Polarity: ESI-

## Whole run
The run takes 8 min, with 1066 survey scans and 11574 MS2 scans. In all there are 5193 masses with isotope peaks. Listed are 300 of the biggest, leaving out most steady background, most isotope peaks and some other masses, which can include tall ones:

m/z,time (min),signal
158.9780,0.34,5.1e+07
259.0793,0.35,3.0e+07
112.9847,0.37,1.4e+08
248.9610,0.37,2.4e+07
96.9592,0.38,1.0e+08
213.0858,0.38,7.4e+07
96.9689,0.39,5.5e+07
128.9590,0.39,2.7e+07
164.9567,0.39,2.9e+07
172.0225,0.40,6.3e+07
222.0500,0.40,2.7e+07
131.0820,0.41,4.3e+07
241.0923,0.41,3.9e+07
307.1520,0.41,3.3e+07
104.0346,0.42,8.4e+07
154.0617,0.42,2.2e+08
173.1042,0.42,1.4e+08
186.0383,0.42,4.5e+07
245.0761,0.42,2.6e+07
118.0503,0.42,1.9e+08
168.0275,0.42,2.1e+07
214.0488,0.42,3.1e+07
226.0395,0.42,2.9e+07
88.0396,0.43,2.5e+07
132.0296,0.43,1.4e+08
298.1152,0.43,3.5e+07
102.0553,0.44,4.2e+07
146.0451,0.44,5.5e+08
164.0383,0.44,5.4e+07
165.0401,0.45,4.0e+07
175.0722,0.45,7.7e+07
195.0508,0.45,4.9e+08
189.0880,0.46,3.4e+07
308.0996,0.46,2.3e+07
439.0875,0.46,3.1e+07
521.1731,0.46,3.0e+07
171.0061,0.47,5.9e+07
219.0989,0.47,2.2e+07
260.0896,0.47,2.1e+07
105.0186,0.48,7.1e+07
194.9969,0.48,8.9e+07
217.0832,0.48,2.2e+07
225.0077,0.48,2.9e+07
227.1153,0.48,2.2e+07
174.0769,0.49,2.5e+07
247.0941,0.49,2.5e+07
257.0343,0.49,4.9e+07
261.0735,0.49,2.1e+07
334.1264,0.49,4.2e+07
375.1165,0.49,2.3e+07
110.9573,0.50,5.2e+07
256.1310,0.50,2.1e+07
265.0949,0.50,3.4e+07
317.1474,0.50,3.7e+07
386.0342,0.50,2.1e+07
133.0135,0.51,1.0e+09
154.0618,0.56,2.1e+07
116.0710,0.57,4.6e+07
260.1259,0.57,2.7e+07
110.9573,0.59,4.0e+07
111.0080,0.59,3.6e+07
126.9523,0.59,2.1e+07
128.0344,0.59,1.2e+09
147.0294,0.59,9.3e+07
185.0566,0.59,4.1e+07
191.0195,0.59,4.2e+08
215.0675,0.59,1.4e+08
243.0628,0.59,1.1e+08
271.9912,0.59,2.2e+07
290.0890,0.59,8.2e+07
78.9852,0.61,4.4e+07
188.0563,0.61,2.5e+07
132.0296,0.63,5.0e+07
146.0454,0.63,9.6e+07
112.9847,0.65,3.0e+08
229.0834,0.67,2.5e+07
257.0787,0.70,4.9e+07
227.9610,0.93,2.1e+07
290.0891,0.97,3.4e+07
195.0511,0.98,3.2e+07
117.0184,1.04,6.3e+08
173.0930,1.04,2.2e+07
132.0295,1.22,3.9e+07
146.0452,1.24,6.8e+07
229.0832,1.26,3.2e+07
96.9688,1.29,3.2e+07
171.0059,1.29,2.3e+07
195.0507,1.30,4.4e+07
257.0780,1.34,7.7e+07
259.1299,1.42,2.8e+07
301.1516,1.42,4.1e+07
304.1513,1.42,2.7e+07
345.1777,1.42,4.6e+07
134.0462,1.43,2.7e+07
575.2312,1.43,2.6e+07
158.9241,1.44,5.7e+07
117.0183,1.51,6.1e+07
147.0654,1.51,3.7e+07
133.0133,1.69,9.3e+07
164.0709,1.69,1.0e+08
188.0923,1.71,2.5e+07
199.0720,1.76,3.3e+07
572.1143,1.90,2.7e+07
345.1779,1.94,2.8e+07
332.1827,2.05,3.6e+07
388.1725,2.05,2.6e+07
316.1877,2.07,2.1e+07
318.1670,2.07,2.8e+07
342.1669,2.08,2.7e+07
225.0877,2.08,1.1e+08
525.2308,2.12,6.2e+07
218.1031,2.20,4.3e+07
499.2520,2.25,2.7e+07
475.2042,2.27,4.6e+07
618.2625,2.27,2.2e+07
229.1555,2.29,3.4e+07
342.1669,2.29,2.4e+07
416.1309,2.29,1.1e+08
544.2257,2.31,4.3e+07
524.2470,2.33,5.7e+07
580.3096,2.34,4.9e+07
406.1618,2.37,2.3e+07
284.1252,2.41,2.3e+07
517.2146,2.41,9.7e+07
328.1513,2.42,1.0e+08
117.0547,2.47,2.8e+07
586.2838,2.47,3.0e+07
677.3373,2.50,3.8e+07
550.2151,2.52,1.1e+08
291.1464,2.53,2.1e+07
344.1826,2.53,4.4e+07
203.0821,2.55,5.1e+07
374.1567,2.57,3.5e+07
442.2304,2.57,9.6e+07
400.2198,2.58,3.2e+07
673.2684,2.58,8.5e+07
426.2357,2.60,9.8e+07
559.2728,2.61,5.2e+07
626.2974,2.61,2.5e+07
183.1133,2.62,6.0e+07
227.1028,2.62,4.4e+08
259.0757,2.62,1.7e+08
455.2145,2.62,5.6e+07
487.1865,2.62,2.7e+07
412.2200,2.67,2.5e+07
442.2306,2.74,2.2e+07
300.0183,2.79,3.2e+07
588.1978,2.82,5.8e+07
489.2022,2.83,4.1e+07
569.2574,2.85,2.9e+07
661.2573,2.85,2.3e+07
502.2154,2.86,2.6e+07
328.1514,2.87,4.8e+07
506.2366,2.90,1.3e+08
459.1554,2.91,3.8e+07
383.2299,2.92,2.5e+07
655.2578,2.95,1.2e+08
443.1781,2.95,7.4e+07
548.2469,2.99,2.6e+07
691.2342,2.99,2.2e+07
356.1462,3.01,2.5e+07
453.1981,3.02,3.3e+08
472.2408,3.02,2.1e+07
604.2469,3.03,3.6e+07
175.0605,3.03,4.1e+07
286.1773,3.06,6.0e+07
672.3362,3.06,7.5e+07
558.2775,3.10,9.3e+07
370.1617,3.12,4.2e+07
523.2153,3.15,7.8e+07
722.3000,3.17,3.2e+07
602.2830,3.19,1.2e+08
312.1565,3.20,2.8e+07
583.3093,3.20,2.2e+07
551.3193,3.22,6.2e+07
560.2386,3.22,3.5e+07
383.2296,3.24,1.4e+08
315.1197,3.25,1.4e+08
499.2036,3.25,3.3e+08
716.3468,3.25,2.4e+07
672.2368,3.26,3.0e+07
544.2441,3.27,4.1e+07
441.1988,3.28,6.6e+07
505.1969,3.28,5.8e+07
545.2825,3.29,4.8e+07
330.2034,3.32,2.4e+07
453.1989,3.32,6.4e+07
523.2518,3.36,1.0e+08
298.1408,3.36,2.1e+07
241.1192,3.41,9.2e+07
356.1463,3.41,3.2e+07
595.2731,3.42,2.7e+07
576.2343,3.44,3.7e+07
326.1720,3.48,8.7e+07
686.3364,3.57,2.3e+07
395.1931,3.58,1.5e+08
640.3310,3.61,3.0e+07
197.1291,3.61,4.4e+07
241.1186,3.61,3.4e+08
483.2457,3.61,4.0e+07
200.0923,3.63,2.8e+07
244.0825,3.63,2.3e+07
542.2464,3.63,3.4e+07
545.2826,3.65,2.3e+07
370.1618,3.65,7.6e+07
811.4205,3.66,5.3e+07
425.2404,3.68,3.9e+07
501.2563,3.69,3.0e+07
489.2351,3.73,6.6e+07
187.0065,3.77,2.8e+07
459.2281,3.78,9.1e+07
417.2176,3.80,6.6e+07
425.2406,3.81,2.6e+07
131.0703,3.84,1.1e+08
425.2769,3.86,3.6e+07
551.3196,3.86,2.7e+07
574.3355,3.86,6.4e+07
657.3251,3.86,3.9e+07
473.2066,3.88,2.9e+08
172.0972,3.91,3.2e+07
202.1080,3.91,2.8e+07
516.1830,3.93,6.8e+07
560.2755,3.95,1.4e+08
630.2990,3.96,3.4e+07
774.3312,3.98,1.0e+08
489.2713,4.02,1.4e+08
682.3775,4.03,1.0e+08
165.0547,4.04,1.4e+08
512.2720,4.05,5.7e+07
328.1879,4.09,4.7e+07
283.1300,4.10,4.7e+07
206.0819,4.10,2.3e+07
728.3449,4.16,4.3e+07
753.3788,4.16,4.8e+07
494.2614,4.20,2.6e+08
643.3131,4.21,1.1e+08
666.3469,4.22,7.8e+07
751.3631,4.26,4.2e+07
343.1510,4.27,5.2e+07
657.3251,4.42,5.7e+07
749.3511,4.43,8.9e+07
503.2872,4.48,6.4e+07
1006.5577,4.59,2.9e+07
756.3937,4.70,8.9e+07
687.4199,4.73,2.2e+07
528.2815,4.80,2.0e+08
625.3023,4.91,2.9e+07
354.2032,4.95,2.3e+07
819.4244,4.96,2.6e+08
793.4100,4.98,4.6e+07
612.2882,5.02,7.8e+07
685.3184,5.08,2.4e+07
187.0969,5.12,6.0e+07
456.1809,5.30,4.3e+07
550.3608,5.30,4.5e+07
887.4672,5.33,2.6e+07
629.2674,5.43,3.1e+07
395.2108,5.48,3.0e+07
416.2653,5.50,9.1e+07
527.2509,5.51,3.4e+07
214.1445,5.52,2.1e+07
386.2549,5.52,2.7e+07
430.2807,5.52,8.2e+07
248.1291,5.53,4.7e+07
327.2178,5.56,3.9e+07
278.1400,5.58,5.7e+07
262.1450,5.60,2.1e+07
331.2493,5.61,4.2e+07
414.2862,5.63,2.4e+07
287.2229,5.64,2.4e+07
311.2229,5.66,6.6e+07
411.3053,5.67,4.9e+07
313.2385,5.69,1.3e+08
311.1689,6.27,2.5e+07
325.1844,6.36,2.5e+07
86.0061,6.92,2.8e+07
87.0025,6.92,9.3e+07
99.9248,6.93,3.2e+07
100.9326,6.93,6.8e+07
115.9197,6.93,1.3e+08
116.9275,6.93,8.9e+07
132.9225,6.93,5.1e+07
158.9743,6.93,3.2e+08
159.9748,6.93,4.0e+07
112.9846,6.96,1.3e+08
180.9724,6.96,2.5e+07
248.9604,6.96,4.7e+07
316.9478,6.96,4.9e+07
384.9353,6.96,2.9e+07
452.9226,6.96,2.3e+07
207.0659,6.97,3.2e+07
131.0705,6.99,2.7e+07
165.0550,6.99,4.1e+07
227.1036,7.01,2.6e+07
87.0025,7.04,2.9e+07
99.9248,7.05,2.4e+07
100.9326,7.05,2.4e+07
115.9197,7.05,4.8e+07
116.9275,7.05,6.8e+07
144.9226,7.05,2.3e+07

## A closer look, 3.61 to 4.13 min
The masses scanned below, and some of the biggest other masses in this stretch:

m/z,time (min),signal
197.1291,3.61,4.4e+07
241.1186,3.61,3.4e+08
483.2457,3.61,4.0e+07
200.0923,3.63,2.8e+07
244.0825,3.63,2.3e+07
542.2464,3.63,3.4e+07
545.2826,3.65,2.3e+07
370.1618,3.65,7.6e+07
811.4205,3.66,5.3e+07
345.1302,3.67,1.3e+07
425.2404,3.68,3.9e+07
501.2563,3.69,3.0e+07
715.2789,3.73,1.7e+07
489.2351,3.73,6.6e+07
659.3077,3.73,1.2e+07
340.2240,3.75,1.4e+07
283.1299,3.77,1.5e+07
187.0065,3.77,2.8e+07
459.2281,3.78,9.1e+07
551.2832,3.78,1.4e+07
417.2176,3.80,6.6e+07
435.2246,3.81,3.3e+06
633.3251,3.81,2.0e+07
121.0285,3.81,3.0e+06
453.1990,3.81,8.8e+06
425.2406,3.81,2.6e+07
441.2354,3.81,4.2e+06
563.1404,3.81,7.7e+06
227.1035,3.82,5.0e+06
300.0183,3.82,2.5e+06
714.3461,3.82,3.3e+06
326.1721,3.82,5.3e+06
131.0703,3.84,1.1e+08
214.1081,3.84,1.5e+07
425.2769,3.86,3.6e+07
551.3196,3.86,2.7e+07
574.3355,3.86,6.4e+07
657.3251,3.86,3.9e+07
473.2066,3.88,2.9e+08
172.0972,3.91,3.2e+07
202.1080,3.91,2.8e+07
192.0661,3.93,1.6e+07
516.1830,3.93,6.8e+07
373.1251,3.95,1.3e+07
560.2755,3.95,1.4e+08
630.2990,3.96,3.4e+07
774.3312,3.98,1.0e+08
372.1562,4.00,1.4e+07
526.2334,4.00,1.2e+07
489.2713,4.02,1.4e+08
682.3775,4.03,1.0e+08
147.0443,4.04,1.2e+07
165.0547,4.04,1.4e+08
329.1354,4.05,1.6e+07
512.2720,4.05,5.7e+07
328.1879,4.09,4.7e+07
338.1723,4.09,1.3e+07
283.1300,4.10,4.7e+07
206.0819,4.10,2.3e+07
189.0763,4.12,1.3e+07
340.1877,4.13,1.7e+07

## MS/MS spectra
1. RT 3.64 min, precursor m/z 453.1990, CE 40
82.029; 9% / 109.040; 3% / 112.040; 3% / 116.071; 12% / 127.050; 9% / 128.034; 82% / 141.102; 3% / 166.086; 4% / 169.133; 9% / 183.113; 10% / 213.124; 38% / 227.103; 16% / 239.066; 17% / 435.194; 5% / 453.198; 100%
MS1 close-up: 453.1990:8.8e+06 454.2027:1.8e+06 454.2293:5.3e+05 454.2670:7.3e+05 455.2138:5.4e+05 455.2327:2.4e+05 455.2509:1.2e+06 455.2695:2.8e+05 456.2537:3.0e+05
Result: Reads as magnesium adduct ion (MgC18H36NO8Cl-).

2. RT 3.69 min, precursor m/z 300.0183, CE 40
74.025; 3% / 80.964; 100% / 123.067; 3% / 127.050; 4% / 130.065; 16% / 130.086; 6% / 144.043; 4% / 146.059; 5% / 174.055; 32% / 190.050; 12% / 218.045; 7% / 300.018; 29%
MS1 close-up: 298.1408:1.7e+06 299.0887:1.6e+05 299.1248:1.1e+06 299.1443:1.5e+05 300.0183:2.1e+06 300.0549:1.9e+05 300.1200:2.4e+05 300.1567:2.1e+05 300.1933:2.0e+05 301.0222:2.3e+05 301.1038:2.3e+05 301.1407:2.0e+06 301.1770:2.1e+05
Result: Likely formula C11H11NO7S ([M-H]-, ion C11H10NO7S-).
Peak formulas, by exact mass: 80.964 HO3S- | 130.065 C9H8N- | 144.043 C9H6NO- | 146.059 C9H8NO- | 174.055 C10H8NO2- | 190.050 C10H8NO3- | 218.045 C11H8NO4- (loss of H2O3S) | 300.018 C11H10NO7S- precursor

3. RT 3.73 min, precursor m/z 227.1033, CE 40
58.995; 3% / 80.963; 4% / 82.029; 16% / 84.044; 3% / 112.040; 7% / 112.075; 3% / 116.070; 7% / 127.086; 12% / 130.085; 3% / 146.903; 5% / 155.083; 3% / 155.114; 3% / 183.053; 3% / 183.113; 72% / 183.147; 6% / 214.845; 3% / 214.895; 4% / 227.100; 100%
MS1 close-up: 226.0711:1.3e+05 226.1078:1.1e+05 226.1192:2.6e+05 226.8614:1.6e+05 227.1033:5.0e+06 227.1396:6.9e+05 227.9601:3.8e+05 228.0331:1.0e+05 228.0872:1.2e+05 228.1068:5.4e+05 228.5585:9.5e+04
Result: The ion is C10H15N2O4-. Likely class: Carboxylic acids and derivatives. Possibly formed in the source.
Peak formulas, by exact mass: 82.029 C4H4NO- | 112.040 C5H6NO2- | 116.070 C5H10NO2- | 127.086 C6H11N2O- | 130.085 C6H12NO2- (loss of C4H3NO2) | 183.113 C9H15N2O2- (loss of CO2) | 227.100 C10H15N2O4- precursor

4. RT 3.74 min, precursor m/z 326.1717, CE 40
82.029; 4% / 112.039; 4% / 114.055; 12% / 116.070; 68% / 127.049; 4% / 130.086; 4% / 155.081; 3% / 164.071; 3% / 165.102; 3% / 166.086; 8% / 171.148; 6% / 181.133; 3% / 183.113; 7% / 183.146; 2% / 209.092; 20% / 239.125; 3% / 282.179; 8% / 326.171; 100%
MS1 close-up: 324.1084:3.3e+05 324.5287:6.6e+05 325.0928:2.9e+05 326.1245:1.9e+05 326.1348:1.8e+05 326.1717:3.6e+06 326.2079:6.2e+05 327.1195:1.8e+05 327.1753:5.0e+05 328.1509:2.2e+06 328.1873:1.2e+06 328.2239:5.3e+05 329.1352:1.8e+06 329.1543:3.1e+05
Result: The ion is C15H24N3O5-.
Peak formulas, by exact mass: 82.029 C4H4NO- | 112.039 C5H6NO2- | 114.055 C5H8NO2- | 116.070 C5H10NO2- | 127.049 C5H7N2O2- | 130.086 C6H12NO2- | 155.081 C7H11N2O2- | 164.071 C9H10NO2- | 165.102 C9H13N2O- | 166.086 C9H12NO2- | 171.148 C9H19N2O- | 181.133 C10H17N2O- | 183.113 C9H15N2O2- | 209.092 C10H13N2O3- | 282.179 C14H24N3O3- (loss of CO2) | 326.171 C15H24N3O5- precursor

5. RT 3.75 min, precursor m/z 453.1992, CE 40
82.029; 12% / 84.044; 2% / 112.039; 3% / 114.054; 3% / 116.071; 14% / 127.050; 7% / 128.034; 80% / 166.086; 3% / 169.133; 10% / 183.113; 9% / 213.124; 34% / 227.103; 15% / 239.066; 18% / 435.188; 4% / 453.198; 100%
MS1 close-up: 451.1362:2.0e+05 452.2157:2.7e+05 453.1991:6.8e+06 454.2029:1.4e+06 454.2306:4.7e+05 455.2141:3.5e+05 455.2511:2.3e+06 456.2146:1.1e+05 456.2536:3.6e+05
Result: Reads as magnesium adduct ion (MgC18H36NO8Cl-).

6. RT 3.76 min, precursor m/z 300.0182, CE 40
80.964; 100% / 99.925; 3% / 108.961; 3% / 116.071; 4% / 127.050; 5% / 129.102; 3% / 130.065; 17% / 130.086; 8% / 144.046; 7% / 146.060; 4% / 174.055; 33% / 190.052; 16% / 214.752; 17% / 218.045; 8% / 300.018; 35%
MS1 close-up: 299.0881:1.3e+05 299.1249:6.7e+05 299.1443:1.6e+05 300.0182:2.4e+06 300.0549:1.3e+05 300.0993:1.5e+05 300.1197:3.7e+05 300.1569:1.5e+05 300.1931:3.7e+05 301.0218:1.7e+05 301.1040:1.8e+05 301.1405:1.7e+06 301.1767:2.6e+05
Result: Likely formula C11H11NO7S ([M-H]-, ion C11H10NO7S-).
Peak formulas, by exact mass: 80.964 HO3S- | 130.065 C9H8N- | 146.060 C9H8NO- | 174.055 C10H8NO2- | 218.045 C11H8NO4- (loss of H2O3S) | 300.018 C11H10NO7S- precursor

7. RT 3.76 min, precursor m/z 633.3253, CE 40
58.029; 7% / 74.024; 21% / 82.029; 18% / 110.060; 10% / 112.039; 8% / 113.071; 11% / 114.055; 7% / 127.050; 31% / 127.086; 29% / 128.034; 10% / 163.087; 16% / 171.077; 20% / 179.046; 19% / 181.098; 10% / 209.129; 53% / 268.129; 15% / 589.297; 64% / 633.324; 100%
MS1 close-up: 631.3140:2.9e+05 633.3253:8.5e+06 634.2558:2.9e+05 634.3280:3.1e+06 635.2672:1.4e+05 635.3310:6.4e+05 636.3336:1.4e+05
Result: Fragments with one fitting formula: 74.024 C2H4NO2-, 58.029 C2H4NO-. Possible markers: 74.024 (glycinate). No confident formula. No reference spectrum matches.

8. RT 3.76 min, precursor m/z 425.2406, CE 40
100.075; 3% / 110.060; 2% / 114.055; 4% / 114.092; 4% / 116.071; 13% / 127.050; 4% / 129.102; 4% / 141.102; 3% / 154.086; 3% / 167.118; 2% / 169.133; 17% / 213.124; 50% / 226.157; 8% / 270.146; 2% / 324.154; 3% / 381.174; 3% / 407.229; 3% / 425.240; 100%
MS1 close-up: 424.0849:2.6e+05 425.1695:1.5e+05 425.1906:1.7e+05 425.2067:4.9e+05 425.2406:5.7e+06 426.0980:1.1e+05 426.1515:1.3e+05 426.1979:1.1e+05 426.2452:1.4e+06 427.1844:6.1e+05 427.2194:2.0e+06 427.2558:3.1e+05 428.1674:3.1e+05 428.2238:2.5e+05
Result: Likely formula C20H34N4O6 ([M-H]-, ion C20H33N4O6-). Likely class: Polypeptides.
Peak formulas, by exact mass: 100.075 C5H10NO- | 110.060 C6H8NO- | 114.055 C5H8NO2- | 114.092 C6H12NO- | 116.071 C5H10NO2- | 127.050 C5H7N2O2- | 129.102 C6H13N2O- | 141.102 C7H13N2O- | 154.086 C8H12NO2- | 167.118 C9H15N2O- | 169.133 C9H17N2O- | 213.124 C10H17N2O3- | 226.157 C16H20N- | 270.146 C17H20NO2- | 324.154 C15H22N3O5- | 381.174 C17H25N4O6- (loss of C3H8) | 407.229 C20H31N4O5- (loss of H2O) | 425.240 C20H33N4O6- precursor

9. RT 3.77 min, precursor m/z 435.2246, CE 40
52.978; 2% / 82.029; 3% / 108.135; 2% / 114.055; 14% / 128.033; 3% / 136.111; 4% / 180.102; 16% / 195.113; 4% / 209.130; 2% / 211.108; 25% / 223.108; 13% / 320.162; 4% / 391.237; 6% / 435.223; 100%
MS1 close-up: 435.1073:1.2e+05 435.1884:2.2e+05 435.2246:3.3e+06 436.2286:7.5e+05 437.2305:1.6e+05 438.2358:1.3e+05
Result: The ion is C21H31N4O6-.
Peak formulas, by exact mass: 82.029 C4H4NO- | 114.055 C5H8NO2- | 128.033 C5H6NO3- | 136.111 C9H14N- | 180.102 C10H14NO2- | 195.113 C10H15N2O2- | 211.108 C10H15N2O3- | 223.108 C11H15N2O3- | 435.223 C21H31N4O6- precursor

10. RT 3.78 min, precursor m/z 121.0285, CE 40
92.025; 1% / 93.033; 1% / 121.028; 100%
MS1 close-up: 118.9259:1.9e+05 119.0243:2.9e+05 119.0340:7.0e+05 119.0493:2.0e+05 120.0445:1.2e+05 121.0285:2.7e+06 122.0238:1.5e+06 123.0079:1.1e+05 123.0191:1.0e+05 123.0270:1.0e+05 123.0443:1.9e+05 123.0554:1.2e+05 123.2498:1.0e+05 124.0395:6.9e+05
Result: Likely formula C7H6O2 ([M-H]-, ion C7H5O2-).
Peak formulas, by exact mass: 93.033 C6H5O- (loss of CO) | 121.028 C7H5O2- precursor

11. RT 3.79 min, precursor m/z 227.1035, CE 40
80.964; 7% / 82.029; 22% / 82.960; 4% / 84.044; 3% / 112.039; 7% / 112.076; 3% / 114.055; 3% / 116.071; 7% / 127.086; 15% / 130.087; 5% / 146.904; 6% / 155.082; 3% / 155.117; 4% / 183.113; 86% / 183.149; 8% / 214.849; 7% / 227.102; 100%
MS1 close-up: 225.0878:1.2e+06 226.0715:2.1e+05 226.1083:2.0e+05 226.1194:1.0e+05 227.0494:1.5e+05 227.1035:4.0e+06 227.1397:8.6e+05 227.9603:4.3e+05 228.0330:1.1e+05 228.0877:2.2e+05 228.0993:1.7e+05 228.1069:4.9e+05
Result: Likely Pyroglutamylvaline, CC(C)C(NC(=O)C1CCC(=O)N1)C(=O)O or a close isomer (C10H16N2O4, [M-H]-). Likely class: Carboxylic acids and derivatives.
Peak formulas, by exact mass: 82.029 C4H4NO- | 84.044 C4H6NO- | 112.039 C5H6NO2- | 112.076 C6H10NO- | 116.071 C5H10NO2- | 127.086 C6H11N2O- | 130.087 C6H12NO2- (loss of C4H3NO2) | 155.117 C8H15N2O- (loss of C2O3) | 183.113 C9H15N2O2- (loss of CO2) | 227.102 C10H15N2O4- precursor

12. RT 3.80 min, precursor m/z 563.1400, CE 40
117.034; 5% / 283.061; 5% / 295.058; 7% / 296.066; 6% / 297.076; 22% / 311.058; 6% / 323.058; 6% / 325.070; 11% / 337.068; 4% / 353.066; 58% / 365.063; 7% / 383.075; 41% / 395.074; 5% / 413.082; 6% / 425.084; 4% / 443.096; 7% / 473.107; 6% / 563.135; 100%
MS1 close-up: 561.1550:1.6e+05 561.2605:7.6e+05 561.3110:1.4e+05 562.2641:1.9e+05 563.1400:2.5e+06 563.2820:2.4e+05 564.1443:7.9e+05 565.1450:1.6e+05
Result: Likely formula C26H28O14 ([M-H]-, ion C26H27O14-).
Peak formulas, by exact mass: 117.034 C8H5O- | 283.061 C16H11O5- | 295.058 C17H11O5- | 297.076 C17H13O5- | 311.058 C10H15O11- | 323.058 C11H15O11- | 325.070 C18H13O6- | 337.068 C19H13O6- | 353.066 C19H13O7- | 365.063 C20H13O7- | 383.075 C20H15O8- | 395.074 C21H15O8- | 413.082 C21H17O9- | 425.084 C22H17O9- | 443.096 C22H19O10- | 473.107 C23H21O11- (loss of C3H6O3) | 563.135 C26H27O14- precursor
Chance of each structure for C26H28O14 [M-H]-: Schaftoside, O=c1cc(-c2ccc(O)cc2)oc2c(C3OCC(O)C(O)C3O)c(O)c(C3OC(CO)C(O)C(O)C3O)c(O)c12 (0.14) | Isoschaftoside, O=c1cc(-c2ccc(O)cc2)oc2c(C3OC(CO)C(O)C(O)C3O)c(O)c(C3OCC(O)C(O)C3O)c(O)c12 (0.11) | Apigenin 6-C-glucoside 8-C-arabinoside, O=c1cc(-c2ccc(O)cc2)oc2c(C3OC(CO)C(O)C3O)c(O)c(C3OC(CO)C(O)C(O)C3O)c(O)c12 (0.05) | O=c1cc(-c2ccc(O)cc2)oc2c(C3OC(CO)C(O)C(O)C3O)c(O)c(C3OC(CO)C(O)C3O)c(O)c12 (0.03) | something else (0.67)

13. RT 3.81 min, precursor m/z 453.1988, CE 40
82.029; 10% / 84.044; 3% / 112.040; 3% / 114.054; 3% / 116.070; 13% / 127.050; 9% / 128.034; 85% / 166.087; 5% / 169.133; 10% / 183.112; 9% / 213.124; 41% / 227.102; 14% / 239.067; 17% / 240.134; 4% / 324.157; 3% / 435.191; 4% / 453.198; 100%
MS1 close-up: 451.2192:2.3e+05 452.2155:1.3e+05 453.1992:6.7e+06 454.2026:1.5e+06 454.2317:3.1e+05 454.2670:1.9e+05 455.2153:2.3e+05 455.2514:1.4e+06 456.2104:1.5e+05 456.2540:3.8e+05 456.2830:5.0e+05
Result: Reads as magnesium adduct ion (MgC18H36NO8Cl-).

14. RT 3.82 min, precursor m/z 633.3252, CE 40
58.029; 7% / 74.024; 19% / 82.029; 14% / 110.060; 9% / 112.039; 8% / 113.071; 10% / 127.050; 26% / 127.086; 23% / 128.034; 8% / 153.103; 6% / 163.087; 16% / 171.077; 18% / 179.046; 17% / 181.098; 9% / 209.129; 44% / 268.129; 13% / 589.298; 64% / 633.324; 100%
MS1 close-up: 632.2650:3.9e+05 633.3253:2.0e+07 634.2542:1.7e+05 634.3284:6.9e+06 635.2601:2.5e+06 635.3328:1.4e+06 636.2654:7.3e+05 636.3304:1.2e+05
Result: Fragments with one fitting formula: 153.103 C8H13N2O-, 113.071 C5H9N2O-, 112.039 C5H6NO2-, 74.024 C2H4NO2-, 58.029 C2H4NO-. Possible markers: 74.024 (glycinate). No confident formula. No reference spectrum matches.

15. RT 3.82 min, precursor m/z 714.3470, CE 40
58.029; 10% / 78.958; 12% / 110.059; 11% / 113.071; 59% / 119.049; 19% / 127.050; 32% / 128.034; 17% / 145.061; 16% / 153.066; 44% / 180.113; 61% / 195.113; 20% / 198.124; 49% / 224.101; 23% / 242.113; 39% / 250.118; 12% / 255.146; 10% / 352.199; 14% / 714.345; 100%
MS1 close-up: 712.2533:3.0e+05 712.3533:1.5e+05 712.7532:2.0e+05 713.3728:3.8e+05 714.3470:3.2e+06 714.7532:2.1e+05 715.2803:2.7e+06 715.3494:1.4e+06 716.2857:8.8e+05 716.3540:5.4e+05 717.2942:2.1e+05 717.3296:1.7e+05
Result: Fragments with one fitting formula: 113.071 C5H9N2O-, 58.029 C2H4NO-. No confident formula. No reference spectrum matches.

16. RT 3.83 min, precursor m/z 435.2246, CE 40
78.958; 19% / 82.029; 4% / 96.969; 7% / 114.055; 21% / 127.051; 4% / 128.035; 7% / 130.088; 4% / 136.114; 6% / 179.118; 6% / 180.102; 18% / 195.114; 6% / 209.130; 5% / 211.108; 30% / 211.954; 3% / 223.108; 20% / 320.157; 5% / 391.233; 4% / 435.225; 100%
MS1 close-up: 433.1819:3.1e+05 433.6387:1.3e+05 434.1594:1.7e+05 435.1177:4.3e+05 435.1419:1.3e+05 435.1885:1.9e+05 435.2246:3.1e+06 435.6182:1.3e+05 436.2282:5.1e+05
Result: The ion is C21H31N4O6-. Likely class: Polypeptides.
Peak formulas, by exact mass: 82.029 C4H4NO- | 114.055 C5H8NO2- | 127.051 C5H7N2O2- | 128.035 C5H6NO3- | 179.118 C10H15N2O- | 180.102 C10H14NO2- | 209.130 C16H17- | 211.108 C10H15N2O3- | 223.108 C11H15N2O3- | 320.157 C16H22N3O4- | 391.233 C20H31N4O4- (loss of CO2) | 435.225 C21H31N4O6- precursor

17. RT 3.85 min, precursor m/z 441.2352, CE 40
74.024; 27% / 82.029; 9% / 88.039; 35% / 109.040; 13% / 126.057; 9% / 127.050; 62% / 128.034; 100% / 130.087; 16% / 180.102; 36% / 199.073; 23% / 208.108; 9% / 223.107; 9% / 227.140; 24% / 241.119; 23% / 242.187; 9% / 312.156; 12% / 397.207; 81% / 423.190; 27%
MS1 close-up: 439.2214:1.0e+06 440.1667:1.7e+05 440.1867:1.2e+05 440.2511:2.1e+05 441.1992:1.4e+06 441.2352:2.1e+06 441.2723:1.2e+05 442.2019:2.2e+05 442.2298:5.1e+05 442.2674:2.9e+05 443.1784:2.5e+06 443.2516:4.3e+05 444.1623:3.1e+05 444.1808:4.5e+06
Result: Best ion formula, uncertain: C20H33N4O7-. Another ion of the same compound would help confirm this.
Peak formulas, by exact mass: 74.024 C2H4NO2- | 82.029 C4H4NO- | 88.039 C3H6NO2- | 109.040 C5H5N2O- | 127.050 C5H7N2O2- | 128.034 C5H6NO3- | 130.087 C6H12NO2- | 180.102 C10H14NO2- | 208.108 C10H14N3O2- | 223.107 C11H15N2O3- | 227.140 C11H19N2O3- | 397.207 C18H29N4O6- (loss of C2H4O)

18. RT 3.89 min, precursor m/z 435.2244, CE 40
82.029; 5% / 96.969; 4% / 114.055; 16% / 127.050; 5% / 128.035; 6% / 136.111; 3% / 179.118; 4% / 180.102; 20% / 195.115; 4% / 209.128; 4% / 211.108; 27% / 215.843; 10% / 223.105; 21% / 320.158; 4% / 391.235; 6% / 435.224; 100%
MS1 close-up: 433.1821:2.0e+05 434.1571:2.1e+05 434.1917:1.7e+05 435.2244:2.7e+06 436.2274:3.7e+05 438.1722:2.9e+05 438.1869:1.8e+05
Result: The ion is C21H31N4O6-. Likely class: Polypeptides.
Peak formulas, by exact mass: 82.029 C4H4NO- | 114.055 C5H8NO2- | 127.050 C5H7N2O2- | 128.035 C5H6NO3- | 136.111 C9H14N- | 179.118 C10H15N2O- | 180.102 C10H14NO2- | 195.115 C15H15- | 209.128 C11H17N2O2- | 211.108 C10H15N2O3- | 223.105 C11H15N2O3- | 320.158 C16H22N3O4- | 435.224 C21H31N4O6- precursor

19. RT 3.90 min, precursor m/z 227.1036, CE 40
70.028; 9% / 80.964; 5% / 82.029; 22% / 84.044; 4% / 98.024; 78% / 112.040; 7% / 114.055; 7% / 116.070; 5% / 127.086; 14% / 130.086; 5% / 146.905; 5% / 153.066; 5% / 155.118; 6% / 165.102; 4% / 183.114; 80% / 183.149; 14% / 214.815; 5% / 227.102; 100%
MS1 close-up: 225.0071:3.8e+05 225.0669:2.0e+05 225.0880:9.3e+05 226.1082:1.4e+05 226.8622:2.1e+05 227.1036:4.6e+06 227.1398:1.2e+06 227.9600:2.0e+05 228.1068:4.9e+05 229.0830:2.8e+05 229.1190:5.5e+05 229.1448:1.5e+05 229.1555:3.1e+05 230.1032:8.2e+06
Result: Likely Pyroglutamylvaline, CC(C)C(NC(=O)C1CCC(=O)N1)C(=O)O or a close isomer (C10H16N2O4, [M-H]-). Likely class: Carboxylic acids and derivatives.
Peak formulas, by exact mass: 70.028 C3H4NO- | 82.029 C4H4NO- | 84.044 C4H6NO- | 98.024 C4H4NO2- | 112.040 C5H6NO2- | 114.055 C5H8NO2- | 116.070 C5H10NO2- | 127.086 C6H11N2O- | 130.086 C6H12NO2- (loss of C4H3NO2) | 153.066 C7H9N2O2- (loss of C3H6O2) | 155.118 C8H15N2O- (loss of C2O3) | 165.102 C9H13N2O- (loss of CH2O3) | 183.114 C9H15N2O2- (loss of CO2) | 227.102 C10H15N2O4- precursor

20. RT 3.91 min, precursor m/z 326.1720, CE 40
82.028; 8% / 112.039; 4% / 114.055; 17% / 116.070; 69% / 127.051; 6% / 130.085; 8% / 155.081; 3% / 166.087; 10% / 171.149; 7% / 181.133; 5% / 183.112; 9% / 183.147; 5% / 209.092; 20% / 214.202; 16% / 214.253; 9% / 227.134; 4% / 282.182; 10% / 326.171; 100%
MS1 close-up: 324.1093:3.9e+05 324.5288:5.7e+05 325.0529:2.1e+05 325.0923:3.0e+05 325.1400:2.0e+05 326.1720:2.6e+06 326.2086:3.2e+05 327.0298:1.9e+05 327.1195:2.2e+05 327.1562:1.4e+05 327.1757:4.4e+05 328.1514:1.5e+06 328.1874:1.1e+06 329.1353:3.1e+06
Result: The ion is C15H24N3O5-.
Peak formulas, by exact mass: 82.028 C4H4NO- | 112.039 C5H6NO2- | 114.055 C5H8NO2- | 116.070 C5H10NO2- | 127.051 C5H7N2O2- | 130.085 C6H12NO2- | 155.081 C7H11N2O2- | 166.087 C9H12NO2- | 171.149 C9H19N2O- | 181.133 C10H17N2O- | 183.112 C9H15N2O2- | 209.092 C10H13N2O3- | 282.182 C14H24N3O3- (loss of CO2) | 326.171 C15H24N3O5- precursor

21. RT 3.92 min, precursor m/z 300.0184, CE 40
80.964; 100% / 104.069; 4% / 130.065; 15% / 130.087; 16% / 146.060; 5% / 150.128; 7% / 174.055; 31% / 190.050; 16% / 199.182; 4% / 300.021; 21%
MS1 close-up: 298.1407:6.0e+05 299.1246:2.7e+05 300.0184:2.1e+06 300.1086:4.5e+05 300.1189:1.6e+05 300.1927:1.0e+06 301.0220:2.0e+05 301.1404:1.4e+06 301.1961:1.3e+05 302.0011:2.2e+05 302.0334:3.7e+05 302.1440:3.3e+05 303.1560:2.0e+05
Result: Likely formula C11H11NO7S ([M-H]-, ion C11H10NO7S-).
Peak formulas, by exact mass: 80.964 HO3S- | 130.065 C9H8N- | 146.060 C9H8NO- | 174.055 C10H8NO2- | 190.050 C10H8NO3-

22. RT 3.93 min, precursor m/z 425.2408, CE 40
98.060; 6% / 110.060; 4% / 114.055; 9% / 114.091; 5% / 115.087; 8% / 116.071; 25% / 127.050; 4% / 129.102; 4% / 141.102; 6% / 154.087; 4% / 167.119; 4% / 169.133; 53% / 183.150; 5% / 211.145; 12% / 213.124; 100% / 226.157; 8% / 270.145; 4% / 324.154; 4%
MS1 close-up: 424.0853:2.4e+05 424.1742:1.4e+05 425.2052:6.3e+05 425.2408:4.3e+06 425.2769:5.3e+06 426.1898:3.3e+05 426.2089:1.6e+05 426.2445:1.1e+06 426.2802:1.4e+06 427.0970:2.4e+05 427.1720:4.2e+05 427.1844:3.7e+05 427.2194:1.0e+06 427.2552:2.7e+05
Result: Likely formula C20H34N4O6 ([M-H]-, ion C20H33N4O6-).
Peak formulas, by exact mass: 98.060 C5H8NO- | 114.055 C5H8NO2- | 114.091 C6H12NO- | 115.087 C5H11N2O- | 116.071 C5H10NO2- | 127.050 C5H7N2O2- | 141.102 C7H13N2O- | 154.087 C8H12NO2- | 169.133 C9H17N2O- | 183.150 C10H19N2O- | 211.145 C11H19N2O2- | 213.124 C10H17N2O3- | 226.157 C16H20N-

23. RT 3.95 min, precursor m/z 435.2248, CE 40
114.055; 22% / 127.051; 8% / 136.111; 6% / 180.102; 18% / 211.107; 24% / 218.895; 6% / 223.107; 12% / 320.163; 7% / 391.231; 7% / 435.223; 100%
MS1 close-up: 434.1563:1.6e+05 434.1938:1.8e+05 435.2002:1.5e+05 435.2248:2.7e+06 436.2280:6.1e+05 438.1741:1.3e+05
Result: Likely formula C21H32N4O6 ([M-H]-, ion C21H31N4O6-). Likely class: Polypeptides.
Peak formulas, by exact mass: 114.055 C5H8NO2- | 127.051 C5H7N2O2- | 136.111 C9H14N- | 180.102 C10H14NO2- | 211.107 C10H15N2O3- | 223.107 C11H15N2O3- | 391.231 C20H31N4O4- (loss of CO2) | 435.223 C21H31N4O6- precursor
Chance of each structure for C21H32N4O6 [M-H]-: CC(C)CC(NC(=O)C1CCC(=O)N1)C(=O)N1CCCC1C(=O)N1CCCC1C(=O)O (in silico) (0.10) | CCC(C)C(NC(=O)C1CCC(=O)N1)C(=O)N1CCCC1C(=O)N1CCCC1C(=O)O (in silico) (0.08) | something else (0.82)

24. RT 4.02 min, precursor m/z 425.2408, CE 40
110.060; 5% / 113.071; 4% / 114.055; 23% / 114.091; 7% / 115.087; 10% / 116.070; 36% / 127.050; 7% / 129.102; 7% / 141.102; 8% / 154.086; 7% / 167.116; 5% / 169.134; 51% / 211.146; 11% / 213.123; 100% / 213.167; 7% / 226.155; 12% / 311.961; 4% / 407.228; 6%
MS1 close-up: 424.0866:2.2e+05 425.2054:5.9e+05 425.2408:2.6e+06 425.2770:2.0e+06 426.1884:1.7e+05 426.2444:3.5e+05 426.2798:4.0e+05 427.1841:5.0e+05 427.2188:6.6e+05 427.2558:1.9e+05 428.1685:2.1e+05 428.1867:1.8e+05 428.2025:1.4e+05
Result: Likely formula C20H34N4O6 ([M-H]-, ion C20H33N4O6-). Likely class: Polypeptides.
Peak formulas, by exact mass: 110.060 C6H8NO- | 113.071 C5H9N2O- | 114.055 C5H8NO2- | 114.091 C6H12NO- | 115.087 C5H11N2O- | 116.070 C5H10NO2- | 127.050 C5H7N2O2- | 129.102 C6H13N2O- | 141.102 C7H13N2O- | 154.086 C8H12NO2- | 167.116 C9H15N2O- | 169.134 C9H17N2O- | 211.146 C16H19- | 213.123 C10H17N2O3- | 226.155 C11H20N3O2- | 407.228 C20H31N4O5- (loss of H2O)

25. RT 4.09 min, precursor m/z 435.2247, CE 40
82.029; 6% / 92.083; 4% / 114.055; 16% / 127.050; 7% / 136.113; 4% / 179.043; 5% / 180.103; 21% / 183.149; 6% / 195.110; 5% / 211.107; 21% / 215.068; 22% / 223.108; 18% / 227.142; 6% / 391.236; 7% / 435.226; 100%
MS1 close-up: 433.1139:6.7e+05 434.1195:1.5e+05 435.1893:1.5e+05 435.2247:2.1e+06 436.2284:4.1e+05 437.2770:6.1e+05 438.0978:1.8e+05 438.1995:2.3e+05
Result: Fragments with one fitting formula: 136.113 C9H14N-, 114.055 C5H8NO2-. No confident formula. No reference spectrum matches.

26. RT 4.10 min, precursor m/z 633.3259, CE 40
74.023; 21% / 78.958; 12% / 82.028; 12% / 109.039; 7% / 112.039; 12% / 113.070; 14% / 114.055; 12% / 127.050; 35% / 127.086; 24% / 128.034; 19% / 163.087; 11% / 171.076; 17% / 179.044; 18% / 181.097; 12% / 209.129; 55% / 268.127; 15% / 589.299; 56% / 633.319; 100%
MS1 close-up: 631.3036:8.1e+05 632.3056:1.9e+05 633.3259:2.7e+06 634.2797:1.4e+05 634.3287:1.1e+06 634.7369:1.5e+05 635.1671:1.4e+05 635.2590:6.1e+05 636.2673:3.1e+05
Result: Fragments with one fitting formula: 128.034 C5H6NO3-, 114.055 C5H8NO2-, 74.023 C2H4NO2-. Possible markers: 74.023 (glycinate). No confident formula. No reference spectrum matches.

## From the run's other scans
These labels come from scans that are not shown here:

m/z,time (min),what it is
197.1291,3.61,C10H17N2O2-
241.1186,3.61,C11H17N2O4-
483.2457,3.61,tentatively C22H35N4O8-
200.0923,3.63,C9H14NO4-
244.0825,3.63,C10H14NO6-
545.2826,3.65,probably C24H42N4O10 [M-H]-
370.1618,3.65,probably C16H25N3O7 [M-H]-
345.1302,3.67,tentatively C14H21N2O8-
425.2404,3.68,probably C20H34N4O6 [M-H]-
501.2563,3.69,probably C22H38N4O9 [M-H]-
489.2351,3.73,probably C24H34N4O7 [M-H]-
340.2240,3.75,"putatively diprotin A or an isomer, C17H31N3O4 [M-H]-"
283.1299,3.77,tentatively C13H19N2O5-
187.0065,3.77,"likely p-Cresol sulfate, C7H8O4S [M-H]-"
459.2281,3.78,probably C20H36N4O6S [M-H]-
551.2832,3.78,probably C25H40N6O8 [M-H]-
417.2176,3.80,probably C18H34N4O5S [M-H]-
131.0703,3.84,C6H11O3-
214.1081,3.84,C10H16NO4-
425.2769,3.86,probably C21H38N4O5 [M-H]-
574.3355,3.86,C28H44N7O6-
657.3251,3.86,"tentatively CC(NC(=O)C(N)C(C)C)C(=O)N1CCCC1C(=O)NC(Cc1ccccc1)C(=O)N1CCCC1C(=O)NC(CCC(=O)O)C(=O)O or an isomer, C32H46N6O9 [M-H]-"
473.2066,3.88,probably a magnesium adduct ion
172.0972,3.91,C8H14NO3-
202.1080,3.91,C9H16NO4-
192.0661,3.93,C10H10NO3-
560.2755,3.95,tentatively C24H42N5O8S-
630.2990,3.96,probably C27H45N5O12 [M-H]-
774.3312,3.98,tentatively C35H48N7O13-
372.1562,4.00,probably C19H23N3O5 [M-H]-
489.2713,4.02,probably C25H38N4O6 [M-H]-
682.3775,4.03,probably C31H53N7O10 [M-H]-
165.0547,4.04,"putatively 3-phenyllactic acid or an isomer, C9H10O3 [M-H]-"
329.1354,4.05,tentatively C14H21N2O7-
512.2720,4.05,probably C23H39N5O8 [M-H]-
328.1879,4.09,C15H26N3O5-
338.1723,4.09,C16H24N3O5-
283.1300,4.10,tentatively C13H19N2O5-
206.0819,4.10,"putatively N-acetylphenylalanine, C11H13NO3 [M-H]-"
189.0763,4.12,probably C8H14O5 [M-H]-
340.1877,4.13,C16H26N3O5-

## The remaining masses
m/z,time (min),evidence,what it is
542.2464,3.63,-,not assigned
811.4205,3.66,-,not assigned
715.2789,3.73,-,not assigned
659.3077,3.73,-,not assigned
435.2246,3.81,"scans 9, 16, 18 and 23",probably C21H32N4O6 [M-H]-
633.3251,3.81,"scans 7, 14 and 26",not assigned
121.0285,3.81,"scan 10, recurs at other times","probably C7H6O2 [M-H]- (perhaps background, or a peak's tail)"
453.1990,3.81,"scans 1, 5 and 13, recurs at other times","probably a magnesium adduct ion (perhaps background, or a peak's tail)"
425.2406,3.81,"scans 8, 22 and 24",probably C20H34N4O6 [M-H]-
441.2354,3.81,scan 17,tentatively C20H33N4O7-
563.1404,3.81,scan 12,probably C26H28O14 [M-H]-
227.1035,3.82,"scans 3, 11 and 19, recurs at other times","likely Pyroglutamylvaline or an isomer, C10H16N2O4 [M-H]- (perhaps background, or a peak's tail)"
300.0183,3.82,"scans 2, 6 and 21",probably C11H11NO7S [M-H]-
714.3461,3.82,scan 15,not assigned
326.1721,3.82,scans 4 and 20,C15H24N3O5-
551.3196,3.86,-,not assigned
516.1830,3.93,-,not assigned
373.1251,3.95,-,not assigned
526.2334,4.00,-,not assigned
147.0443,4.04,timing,probably [M-H-H2O]- of the molecule that gives 165.0547 (putatively 3-phenyllactic acid or an isomer)

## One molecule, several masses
- At 4.04 min, 2 masses probably come from one molecule, putatively 3-phenyllactic acid or an isomer (C9H10O3): 165.0547 [M-H]- and 147.0443 [M-H-H2O]-.